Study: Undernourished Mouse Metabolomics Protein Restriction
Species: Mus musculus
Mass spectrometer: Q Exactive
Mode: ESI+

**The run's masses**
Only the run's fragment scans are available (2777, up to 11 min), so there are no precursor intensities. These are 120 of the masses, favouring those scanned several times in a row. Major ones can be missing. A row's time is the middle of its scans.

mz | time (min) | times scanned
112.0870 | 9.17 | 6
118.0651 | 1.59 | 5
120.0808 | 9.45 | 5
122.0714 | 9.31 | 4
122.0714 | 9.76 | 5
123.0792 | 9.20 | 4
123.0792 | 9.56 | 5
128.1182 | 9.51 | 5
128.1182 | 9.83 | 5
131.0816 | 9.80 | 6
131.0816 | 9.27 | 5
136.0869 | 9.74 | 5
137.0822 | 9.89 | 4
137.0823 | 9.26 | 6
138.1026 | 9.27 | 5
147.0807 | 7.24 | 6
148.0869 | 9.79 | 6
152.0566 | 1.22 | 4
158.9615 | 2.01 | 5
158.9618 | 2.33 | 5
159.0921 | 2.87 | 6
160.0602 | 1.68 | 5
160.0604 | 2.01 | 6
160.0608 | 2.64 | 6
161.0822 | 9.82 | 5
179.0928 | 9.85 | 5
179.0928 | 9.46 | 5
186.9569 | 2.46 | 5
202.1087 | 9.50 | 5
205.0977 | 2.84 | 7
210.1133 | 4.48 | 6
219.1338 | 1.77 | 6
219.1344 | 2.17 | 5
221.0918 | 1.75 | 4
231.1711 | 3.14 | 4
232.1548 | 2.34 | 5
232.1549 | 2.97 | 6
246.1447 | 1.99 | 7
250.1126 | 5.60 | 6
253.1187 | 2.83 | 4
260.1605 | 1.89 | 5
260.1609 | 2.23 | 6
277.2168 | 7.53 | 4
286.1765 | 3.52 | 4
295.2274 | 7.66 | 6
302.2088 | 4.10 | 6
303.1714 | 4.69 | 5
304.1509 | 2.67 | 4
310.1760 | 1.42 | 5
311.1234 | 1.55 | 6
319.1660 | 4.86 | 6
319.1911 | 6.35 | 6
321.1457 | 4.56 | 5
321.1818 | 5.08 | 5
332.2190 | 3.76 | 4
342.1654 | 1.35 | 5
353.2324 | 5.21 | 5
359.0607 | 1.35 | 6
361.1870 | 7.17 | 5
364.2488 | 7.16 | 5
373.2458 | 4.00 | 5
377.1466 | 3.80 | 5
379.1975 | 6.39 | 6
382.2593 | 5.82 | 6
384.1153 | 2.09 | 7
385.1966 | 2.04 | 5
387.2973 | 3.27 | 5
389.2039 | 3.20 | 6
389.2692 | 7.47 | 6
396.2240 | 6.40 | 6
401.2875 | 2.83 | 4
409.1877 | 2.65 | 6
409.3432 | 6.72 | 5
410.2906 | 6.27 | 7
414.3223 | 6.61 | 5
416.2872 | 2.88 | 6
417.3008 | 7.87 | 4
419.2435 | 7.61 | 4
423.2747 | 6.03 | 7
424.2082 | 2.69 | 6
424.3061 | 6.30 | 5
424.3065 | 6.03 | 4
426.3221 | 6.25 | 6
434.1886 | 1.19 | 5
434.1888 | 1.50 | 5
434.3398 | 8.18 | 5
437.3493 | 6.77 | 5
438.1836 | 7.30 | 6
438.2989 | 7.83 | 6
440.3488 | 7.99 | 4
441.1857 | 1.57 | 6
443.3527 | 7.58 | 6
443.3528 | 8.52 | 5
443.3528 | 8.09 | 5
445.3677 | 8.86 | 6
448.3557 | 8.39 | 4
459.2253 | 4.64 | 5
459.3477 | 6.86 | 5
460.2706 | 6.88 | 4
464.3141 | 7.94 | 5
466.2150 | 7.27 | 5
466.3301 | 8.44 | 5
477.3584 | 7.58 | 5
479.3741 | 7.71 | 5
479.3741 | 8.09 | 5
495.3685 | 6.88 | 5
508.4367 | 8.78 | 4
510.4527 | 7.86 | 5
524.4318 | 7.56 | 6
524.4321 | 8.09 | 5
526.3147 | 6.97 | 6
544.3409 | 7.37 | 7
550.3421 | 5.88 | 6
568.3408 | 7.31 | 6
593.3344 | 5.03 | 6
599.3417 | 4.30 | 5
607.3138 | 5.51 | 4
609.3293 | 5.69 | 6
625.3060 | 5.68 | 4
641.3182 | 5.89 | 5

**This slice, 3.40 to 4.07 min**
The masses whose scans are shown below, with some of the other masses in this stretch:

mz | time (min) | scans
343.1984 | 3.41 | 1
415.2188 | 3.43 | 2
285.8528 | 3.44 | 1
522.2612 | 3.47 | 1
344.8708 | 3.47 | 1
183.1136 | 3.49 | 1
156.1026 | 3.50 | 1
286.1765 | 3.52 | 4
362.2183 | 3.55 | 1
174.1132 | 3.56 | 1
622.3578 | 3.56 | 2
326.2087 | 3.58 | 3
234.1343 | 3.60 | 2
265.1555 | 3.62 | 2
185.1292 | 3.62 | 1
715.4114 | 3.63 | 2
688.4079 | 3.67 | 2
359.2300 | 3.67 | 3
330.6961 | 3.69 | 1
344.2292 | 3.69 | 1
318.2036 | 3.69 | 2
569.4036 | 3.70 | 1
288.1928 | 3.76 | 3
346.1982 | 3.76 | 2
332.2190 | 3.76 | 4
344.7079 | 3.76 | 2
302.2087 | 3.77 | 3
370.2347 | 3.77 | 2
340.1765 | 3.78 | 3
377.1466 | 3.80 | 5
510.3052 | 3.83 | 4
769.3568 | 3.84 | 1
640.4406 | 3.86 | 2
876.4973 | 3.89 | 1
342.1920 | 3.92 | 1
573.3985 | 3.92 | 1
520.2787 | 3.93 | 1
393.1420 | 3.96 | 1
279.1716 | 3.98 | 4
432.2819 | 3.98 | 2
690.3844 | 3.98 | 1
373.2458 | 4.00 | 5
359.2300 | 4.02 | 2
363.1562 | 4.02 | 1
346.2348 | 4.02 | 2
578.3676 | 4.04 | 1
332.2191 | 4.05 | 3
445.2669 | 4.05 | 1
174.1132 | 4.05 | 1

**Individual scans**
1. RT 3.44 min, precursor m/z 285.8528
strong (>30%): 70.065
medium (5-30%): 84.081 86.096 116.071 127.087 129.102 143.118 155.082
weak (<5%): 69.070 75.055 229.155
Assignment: Low-mass fragments fit 84.081 C5H10N+, 70.065 C4H8N+. Commonly read as 70.065 (proline immonium), though other structures fit. No confident formula. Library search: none.

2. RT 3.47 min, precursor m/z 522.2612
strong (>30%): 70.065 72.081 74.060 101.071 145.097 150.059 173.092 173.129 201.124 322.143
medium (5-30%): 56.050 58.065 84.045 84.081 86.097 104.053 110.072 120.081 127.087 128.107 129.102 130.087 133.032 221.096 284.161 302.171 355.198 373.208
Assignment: C21H40N5O8S+; most likely C21H39N5O8S as [M+H]+. No structure assigned. (p = 0.96). Class: Carboxylic acids and derivatives.
Peaks: 56.050: C3H6N+ | 58.065: C3H8N+ | 70.065: C4H8N+ | 72.081: C4H10N+ | 74.060: C3H8NO+ | 84.045: C4H6NO+ | 84.081: C5H10N+ | 86.097: C5H12N+ | 101.071: C4H9N2O+ | 104.053: C4H10NS+ | 110.072: C5H8N3+ | 120.081: C8H10N+ | 127.087: C6H11N2O+ | 128.107: C7H14NO+ | 129.102: C6H13N2O+ | 130.087: C6H12NO2+ | 133.032: C5H9O2S+ | 145.097: C6H13N2O2+ | 150.059: C5H12NO2S+ | 173.092: C7H13N2O3+ | 173.129: C8H17N2O2+ | 201.124: C9H17N2O3+ | 284.161: C13H22N3O4+ | 302.171: C13H24N3O5+ | 322.143: C12H24N3O5S+ | 355.198: C16H27N4O5+

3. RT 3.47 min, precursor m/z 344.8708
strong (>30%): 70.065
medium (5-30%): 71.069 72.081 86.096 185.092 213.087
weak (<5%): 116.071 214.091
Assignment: Low-mass fragments fit 86.096 C5H12N+, 72.081 C4H10N+, 70.065 C4H8N+. Commonly read as 70.065 (proline immonium), though other structures fit. No confident formula. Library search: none.

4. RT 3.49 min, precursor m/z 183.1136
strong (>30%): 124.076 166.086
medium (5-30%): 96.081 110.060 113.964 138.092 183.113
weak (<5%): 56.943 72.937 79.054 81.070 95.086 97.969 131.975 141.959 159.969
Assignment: Composition C9H15N2O2+; not identified further. (p = 1.00).
Peaks: 96.081: C6H10N+ (loss of C3H5NO2) | 110.060: C6H8NO+ (loss of C3H7NO) | 124.076: C7H10NO+ (loss of C2H5NO) | 138.092: C8H12NO+ (loss of CH3NO) | 166.086: C9H12NO2+ (loss of NH3) | 183.113: C9H15N2O2+ (precursor)

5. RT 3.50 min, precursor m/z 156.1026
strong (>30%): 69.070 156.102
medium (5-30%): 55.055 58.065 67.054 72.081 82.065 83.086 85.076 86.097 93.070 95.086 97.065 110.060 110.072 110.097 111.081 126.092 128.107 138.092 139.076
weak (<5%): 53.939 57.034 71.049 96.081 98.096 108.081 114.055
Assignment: Composition C8H14NO2+; not identified further. (p = 0.99).
Peaks: 55.055: C4H7+ | 57.034: C3H5O+ (loss of C5H9NO) | 58.065: C3H8N+ (loss of C5H6O2) | 67.054: C5H7+ (loss of C3H7NO2) | 69.070: C5H9+ (loss of C3H5NO2) | 71.049: C4H7O+ (loss of C4H7NO) | 72.081: C4H10N+ (loss of C4H4O2) | 82.065: C5H8N+ (loss of C3H6O2) | 83.086: C6H11+ (loss of C2H3NO2) | 86.097: C5H12N+ (loss of C3H2O2) | 93.070: C7H9+ (loss of CH5NO2) | 95.086: C7H11+ (loss of CH3NO2) | 96.081: C6H10N+ (loss of C2H4O2) | 97.065: C6H9O+ (loss of C2H5NO) | 98.096: C6H12N+ (loss of C2H2O2) | 108.081: C7H10N+ (loss of CH4O2) | 110.060: C6H8NO+ (loss of C2H6O) | 110.097: C7H12N+ (loss of CH2O2) | 111.081: C7H11O+ (loss of CH3NO) | 114.055: C5H8NO2+ (loss of C3H6) | 126.092: C7H12NO+ (loss of CH2O) | 128.107: C7H14NO+ (loss of CO) | 138.092: C8H12NO+ (loss of H2O) | 139.076: C8H11O2+ (loss of NH3) | 156.102: C8H14NO2+ (precursor)

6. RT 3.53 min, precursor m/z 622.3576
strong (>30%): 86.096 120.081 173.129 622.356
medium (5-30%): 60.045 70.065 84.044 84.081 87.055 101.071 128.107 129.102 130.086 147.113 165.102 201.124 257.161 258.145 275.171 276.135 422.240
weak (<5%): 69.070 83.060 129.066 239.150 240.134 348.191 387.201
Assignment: C29H48N7O8+; most likely C29H47N7O8 as [M+H]+. No structure assigned. (p = 0.94). Class: Polypeptides.
Peaks: 60.045: C2H6NO+ | 70.065: C4H8N+ | 83.060: C4H7N2+ | 84.044: C4H6NO+ | 84.081: C5H10N+ | 86.096: C5H12N+ | 87.055: C3H7N2O+ | 101.071: C4H9N2O+ | 120.081: C8H10N+ | 128.107: C7H14NO+ | 129.102: C6H13N2O+ | 130.086: C6H12NO2+ | 147.113: C6H15N2O2+ | 165.102: C9H13N2O+ | 173.129: C8H17N2O2+ | 201.124: C9H17N2O3+ | 240.134: C11H18N3O3+ | 257.161: C11H21N4O3+ | 258.145: C11H20N3O4+ | 275.171: C11H23N4O4+ | 276.135: C14H18N3O3+ | 422.240: C20H32N5O5+ | 622.356: C29H48N7O8+ (precursor)
Candidates for C29H47N7O8 [M+H]+, with the chance of each: CCC(C)C(NC(=O)C(N)CO)C(=O)NC(Cc1ccccc1)C(=O)NC(CCC(N)=O)C(=O)NC(CCCCN)C(=O)O (in silico) 0.19 | not listed 0.81

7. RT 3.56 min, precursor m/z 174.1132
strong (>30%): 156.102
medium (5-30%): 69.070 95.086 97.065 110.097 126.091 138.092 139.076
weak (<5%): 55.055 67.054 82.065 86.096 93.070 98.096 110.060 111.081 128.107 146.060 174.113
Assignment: C8H16NO3+; most likely C8H15NO3 as [M+H]+. No structure assigned. (p = 0.97).
Peaks: 69.070: C5H9+ | 95.086: C7H11+ (loss of CH5NO3) | 97.065: C6H9O+ (loss of C2H7NO2) | 110.097: C7H12N+ (loss of CH2O2 + H2O) | 126.091: C7H12NO+ (loss of CH4O2) | 138.092: C8H12NO+ (loss of 2 H2O) | 139.076: C8H11O2+ (loss of H2O + NH3) | 156.102: C8H14NO2+ (loss of H2O) | 174.113: C8H16NO3+ (precursor)

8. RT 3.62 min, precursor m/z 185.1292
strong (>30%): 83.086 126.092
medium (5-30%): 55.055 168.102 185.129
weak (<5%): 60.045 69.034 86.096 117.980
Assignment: Composition C9H17N2O2+; not identified further. (p = 0.94).
Peaks: 55.055: C4H7+ | 83.086: C6H11+ | 126.092: C7H12NO+ (loss of C2H5NO) | 168.102: C9H14NO2+ (loss of NH3) | 185.129: C9H17N2O2+ (precursor)

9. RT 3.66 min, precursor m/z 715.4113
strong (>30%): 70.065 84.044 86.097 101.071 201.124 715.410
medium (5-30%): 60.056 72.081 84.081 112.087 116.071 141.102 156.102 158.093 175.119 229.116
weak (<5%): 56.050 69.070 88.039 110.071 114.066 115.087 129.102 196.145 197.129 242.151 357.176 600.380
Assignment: C30H55N10O10+; most likely C30H54N10O10 as [M+H]+. No structure assigned. (p = 0.96). Class: Polypeptides.
Peaks: 56.050: C3H6N+ | 69.070: C5H9+ | 70.065: C4H8N+ | 72.081: C4H10N+ | 84.044: C4H6NO+ | 84.081: C5H10N+ | 86.097: C5H12N+ | 88.039: C3H6NO2+ | 101.071: C4H9N2O+ | 110.071: C5H8N3+ | 112.087: C5H10N3+ | 114.066: C4H8N3O+ | 115.087: C5H11N2O+ | 116.071: C5H10NO2+ | 129.102: C6H13N2O+ | 141.102: C7H13N2O+ | 156.102: C8H14NO2+ | 158.093: C6H12N3O2+ | 175.119: C6H15N4O2+ | 196.145: C10H18N3O+ | 197.129: C10H17N2O2+ | 201.124: C9H17N2O3+ | 242.151: C11H20N3O3+ | 715.410: C30H55N10O10+ (precursor)

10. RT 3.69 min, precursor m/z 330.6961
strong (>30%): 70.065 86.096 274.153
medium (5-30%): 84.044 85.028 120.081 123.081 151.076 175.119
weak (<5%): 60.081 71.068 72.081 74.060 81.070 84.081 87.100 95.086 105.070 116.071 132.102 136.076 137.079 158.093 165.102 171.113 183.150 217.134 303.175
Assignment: Low-mass fragments fit 123.081 C8H11O+, 120.081 C8H10N+, 86.096 C5H12N+, 85.028 C4H5O2+, 84.044 C4H6NO+, 70.065 C4H8N+. Commonly read as 120.081 (phenylalanine immonium), 86.096 (leucine or isoleucine immonium), 85.028 (the acylcarnitine marker), though other structures fit. No confident formula. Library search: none.

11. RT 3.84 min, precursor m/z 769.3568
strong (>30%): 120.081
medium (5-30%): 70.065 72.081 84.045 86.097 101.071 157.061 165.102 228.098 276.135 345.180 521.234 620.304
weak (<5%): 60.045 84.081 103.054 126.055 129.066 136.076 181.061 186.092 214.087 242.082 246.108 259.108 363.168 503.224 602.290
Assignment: Low-mass fragments fit 165.102 C9H13N2O+, 157.061 C6H9N2O3+, 120.081 C8H10N+, 101.071 C4H9N2O+, 86.097 C5H12N+, 84.045 C4H6NO+, 72.081 C4H10N+, 70.065 C4H8N+. Commonly read as 120.081 (phenylalanine immonium), though other structures fit. No confident formula. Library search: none.

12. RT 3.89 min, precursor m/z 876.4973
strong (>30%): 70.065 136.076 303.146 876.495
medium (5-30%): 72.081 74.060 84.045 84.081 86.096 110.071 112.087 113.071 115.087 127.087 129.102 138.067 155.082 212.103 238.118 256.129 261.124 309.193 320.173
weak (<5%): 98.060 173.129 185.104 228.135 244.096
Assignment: Low-mass fragments fit 155.082 C7H11N2O2+, 136.076 C8H10NO+, 129.102 C6H13N2O+, 127.087 C6H11N2O+, 115.087 C5H11N2O+, 113.071 C5H9N2O+, 112.087 C5H10N3+, 110.071 C5H8N3+, 86.096 C5H12N+, 84.081 C5H10N+, 84.045 C4H6NO+, 74.060 C3H8NO+, 72.081 C4H10N+, 70.065 C4H8N+. Commonly read as 136.076 (tyrosine immonium), 70.065 (proline immonium), though other structures fit. No confident formula. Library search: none.

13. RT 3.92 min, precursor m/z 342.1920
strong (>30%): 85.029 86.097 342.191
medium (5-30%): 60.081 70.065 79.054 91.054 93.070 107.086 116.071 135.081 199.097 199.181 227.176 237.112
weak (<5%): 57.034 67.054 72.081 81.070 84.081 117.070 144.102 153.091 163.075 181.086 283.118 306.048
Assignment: Lipid: CAR 10:3;O2 (C17H27NO6, [M+H]+).
Peaks: 60.081: C3H10N+ | 70.065: C4H8N+ | 72.081: C4H10N+ | 79.054: C6H7+ | 85.029: C4H5O2+ | 86.097: C5H12N+ | 91.054: C7H7+ | 93.070: C7H9+ | 107.086: C8H11+ | 116.071: C5H10NO2+ | 135.081: C9H11O+ | 144.102: C7H14NO2+ | 199.097: C10H15O4+ | 237.112: C13H17O4+ | 283.118: C14H19O6+ (loss of C3H9N) | 342.191: C17H28NO6+ (precursor)

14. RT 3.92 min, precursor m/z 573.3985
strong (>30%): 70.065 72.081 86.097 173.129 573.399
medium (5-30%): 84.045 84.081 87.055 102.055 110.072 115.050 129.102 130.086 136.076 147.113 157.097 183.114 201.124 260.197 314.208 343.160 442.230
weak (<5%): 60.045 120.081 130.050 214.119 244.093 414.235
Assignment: C27H53N6O7+; most likely C27H52N6O7 as [M+H]+. No structure assigned. (p = 0.95). Class: Carboxylic acids and derivatives.
Peaks: 60.045: C2H6NO+ | 70.065: C4H8N+ | 72.081: C4H10N+ | 84.045: C4H6NO+ | 84.081: C5H10N+ | 86.097: C5H12N+ | 87.055: C3H7N2O+ | 102.055: C4H8NO2+ | 110.072: C5H8N3+ | 115.050: C4H7N2O2+ | 120.081: C8H10N+ | 129.102: C6H13N2O+ | 130.086: C6H12NO2+ | 136.076: C8H10NO+ | 147.113: C6H15N2O2+ | 157.097: C7H13N2O2+ | 173.129: C8H17N2O2+ | 183.114: C9H15N2O2+ | 201.124: C9H17N2O3+ | 214.119: C9H16N3O3+ | 260.197: C12H26N3O3+ | 314.208: C15H28N3O4+ | 343.160: C14H23N4O6+ | 573.399: C27H53N6O7+ (precursor)

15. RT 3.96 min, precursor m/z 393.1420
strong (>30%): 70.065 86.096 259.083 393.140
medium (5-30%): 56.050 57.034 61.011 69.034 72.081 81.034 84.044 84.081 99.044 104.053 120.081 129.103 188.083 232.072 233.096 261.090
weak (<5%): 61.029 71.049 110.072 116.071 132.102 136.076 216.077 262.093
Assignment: Tentatively COc1cc2c(cc1C)nc1c(=O)[nH]c(=O)nc-1n2CC(O)C(O)C(O)CO or a related isomer (C17H20N4O7, [M+H]+). (p = 0.50). Class: Pteridines and derivatives.
Peaks: 56.050: C3H6N+ | 57.034: C3H5O+ | 61.029: C2H5O2+ | 69.034: C4H5O+ | 70.065: C4H8N+ | 71.049: C4H7O+ | 72.081: C4H10N+ | 81.034: C5H5O+ | 84.044: C4H6NO+ | 84.081: C5H10N+ | 86.096: C5H12N+ | 99.044: C5H7O2+ | 110.072: C5H8N3+ | 116.071: C5H10NO2+ | 120.081: C8H10N+ | 129.103: C6H13N2O+ | 132.102: C6H14NO2+ | 136.076: C8H10NO+ | 216.077: C11H10N3O2+ | 232.072: C11H10N3O3+ | 259.083: C12H11N4O3+ | 261.090: C16H11N3O+• | 393.140: C17H21N4O7+ (precursor)
Candidates for C17H20N4O7 [M+H]+, with the chance of each: COc1cc2c(cc1C)nc1c(=O)[nH]c(=O)nc-1n2CC(O)C(O)C(O)CO 0.23 | Cc1cc2nc3c(=O)[nH]c(=O)nc-3n(CC(O)C(O)C(O)CO)c2cc1CO 0.22 | Cc1cc2c(cc1C)[n+]([O-])c1c(=O)[nH]c(=O)nc-1n2CC(O)C(O)C(O)CO 0.04 | not listed 0.51

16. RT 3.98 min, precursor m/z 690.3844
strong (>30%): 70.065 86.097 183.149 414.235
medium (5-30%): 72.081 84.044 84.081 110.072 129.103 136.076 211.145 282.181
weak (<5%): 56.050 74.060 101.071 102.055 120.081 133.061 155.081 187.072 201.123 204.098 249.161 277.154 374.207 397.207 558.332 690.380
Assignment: Ion formula probably C31H53N7NaO9+. This ion alone may not settle the call. (p = 0.64).
Peaks: 70.065: C4H8N+ | 72.081: C4H10N+ | 84.044: C4H6NO+ | 84.081: C5H10N+ | 86.097: C5H12N+ | 110.072: C5H8N3+ | 120.081: C8H10N+ | 129.103: C6H13N2O+ | 136.076: C8H10NO+ | 183.149: C10H19N2O+ | 204.098: C7H14N3O4+ | 211.145: C11H19N2O2+ | 282.181: C14H24N3O3+ | 690.380: C31H53N7NaO9+ (precursor)

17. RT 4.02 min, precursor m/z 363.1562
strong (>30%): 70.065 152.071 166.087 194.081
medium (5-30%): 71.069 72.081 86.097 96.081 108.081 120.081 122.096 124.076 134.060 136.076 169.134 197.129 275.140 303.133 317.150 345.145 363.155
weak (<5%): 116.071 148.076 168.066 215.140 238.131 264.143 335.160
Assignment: C18H23N2O6+; most likely C18H22N2O6 as [M+H]+. No structure assigned. (p = 0.80).
Peaks: 70.065: C4H8N+ | 72.081: C4H10N+ | 86.097: C5H12N+ | 96.081: C6H10N+ | 108.081: C7H10N+ | 116.071: C5H10NO2+ | 120.081: C8H10N+ | 122.096: C8H12N+ | 124.076: C7H10NO+ | 134.060: C8H8NO+ | 136.076: C8H10NO+ | 152.071: C8H10NO2+ | 166.087: C9H12NO2+ | 169.134: C9H17N2O+ | 194.081: C10H12NO3+ | 197.129: C10H17N2O2+ | 215.140: C10H19N2O3+ | 275.140: C15H19N2O3+ (loss of C3H4O3) | 317.150: C17H21N2O4+ (loss of CH2O2) | 335.160: C17H23N2O5+ (loss of CO) | 345.145: C18H21N2O5+ (loss of H2O) | 363.155: C18H23N2O6+ (precursor)

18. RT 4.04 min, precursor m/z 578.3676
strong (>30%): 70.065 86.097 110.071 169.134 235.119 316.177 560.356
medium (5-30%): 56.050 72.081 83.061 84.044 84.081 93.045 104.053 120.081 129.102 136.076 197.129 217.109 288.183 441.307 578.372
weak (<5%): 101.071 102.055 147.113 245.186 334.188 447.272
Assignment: Losses from the precursor: H2O to 560.356. Low-mass fragments fit 169.134 C9H17N2O+, 136.076 C8H10NO+, 129.102 C6H13N2O+, 120.081 C8H10N+, 110.071 C5H8N3+, 93.045 C5H5N2+, 86.097 C5H12N+, 84.081 C5H10N+, 84.044 C4H6NO+, 83.061 C4H7N2+, 72.081 C4H10N+, 70.065 C4H8N+, 56.050 C3H6N+. Commonly read as 120.081 (phenylalanine immonium), 110.071 (histidine immonium), 86.097 (leucine or isoleucine immonium), though other structures fit. Formula candidates: C28H48N7O6+, score 0.19. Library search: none.

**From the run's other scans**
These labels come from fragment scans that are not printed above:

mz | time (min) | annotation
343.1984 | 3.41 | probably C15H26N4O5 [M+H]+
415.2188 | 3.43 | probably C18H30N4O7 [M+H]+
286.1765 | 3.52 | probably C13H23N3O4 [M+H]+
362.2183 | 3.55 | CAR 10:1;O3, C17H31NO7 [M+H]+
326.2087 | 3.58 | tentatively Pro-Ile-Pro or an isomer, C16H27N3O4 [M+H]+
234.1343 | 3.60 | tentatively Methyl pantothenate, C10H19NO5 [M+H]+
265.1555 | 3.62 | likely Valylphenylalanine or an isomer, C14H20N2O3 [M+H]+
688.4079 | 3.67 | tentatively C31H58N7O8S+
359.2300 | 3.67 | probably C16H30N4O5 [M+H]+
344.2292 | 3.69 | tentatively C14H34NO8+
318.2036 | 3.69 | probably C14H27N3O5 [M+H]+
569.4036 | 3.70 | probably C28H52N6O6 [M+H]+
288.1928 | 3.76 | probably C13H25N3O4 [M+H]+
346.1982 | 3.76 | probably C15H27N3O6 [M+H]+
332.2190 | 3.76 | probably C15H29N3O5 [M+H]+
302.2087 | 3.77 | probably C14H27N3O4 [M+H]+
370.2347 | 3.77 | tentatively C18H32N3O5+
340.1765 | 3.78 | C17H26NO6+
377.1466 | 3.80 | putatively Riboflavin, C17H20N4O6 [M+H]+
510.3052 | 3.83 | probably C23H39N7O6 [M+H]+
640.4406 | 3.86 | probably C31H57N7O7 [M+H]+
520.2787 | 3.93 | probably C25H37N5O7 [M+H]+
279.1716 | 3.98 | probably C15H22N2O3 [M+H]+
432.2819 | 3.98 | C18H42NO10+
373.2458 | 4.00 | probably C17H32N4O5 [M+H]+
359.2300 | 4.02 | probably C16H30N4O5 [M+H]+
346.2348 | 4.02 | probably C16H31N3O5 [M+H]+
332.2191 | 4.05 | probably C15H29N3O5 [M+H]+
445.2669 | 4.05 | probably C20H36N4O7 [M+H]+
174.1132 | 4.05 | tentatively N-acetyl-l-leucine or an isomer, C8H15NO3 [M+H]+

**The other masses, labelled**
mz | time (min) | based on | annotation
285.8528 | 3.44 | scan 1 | unknown
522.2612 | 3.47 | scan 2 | probably C21H39N5O8S [M+H]+
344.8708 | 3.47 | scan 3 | unknown
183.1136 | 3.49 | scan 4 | C9H15N2O2+
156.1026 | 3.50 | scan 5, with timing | probably [M+H-H2O]+ of the molecule that gives 174.1132 (C8H15NO3)
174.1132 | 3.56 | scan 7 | probably C8H15NO3 [M+H]+
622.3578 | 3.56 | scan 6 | probably C29H47N7O8 [M+H]+
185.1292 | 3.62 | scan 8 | C9H17N2O2+
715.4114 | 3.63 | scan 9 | probably C30H54N10O10 [M+H]+
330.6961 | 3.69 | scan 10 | unknown
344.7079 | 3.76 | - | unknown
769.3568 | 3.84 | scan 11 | unknown
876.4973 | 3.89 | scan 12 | unknown
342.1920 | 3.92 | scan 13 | CAR 10:3;O2, C17H27NO6 [M+H]+
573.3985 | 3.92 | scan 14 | probably C27H52N6O7 [M+H]+
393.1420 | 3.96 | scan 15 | tentatively COc1cc2c(cc1C)nc1c(=O)[nH]c(=O)nc-1n2CC(O)C(O)C(O)CO or an isomer, C17H20N4O7 [M+H]+
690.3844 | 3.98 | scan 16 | tentatively C31H53N7NaO9+
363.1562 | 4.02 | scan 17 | probably C18H22N2O6 [M+H]+
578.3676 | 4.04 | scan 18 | unknown

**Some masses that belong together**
- At 3.56 min, 2 masses probably come from one molecule, C8H15NO3: 174.1132 [M+H]+ and 156.1026 [M+H-H2O]+.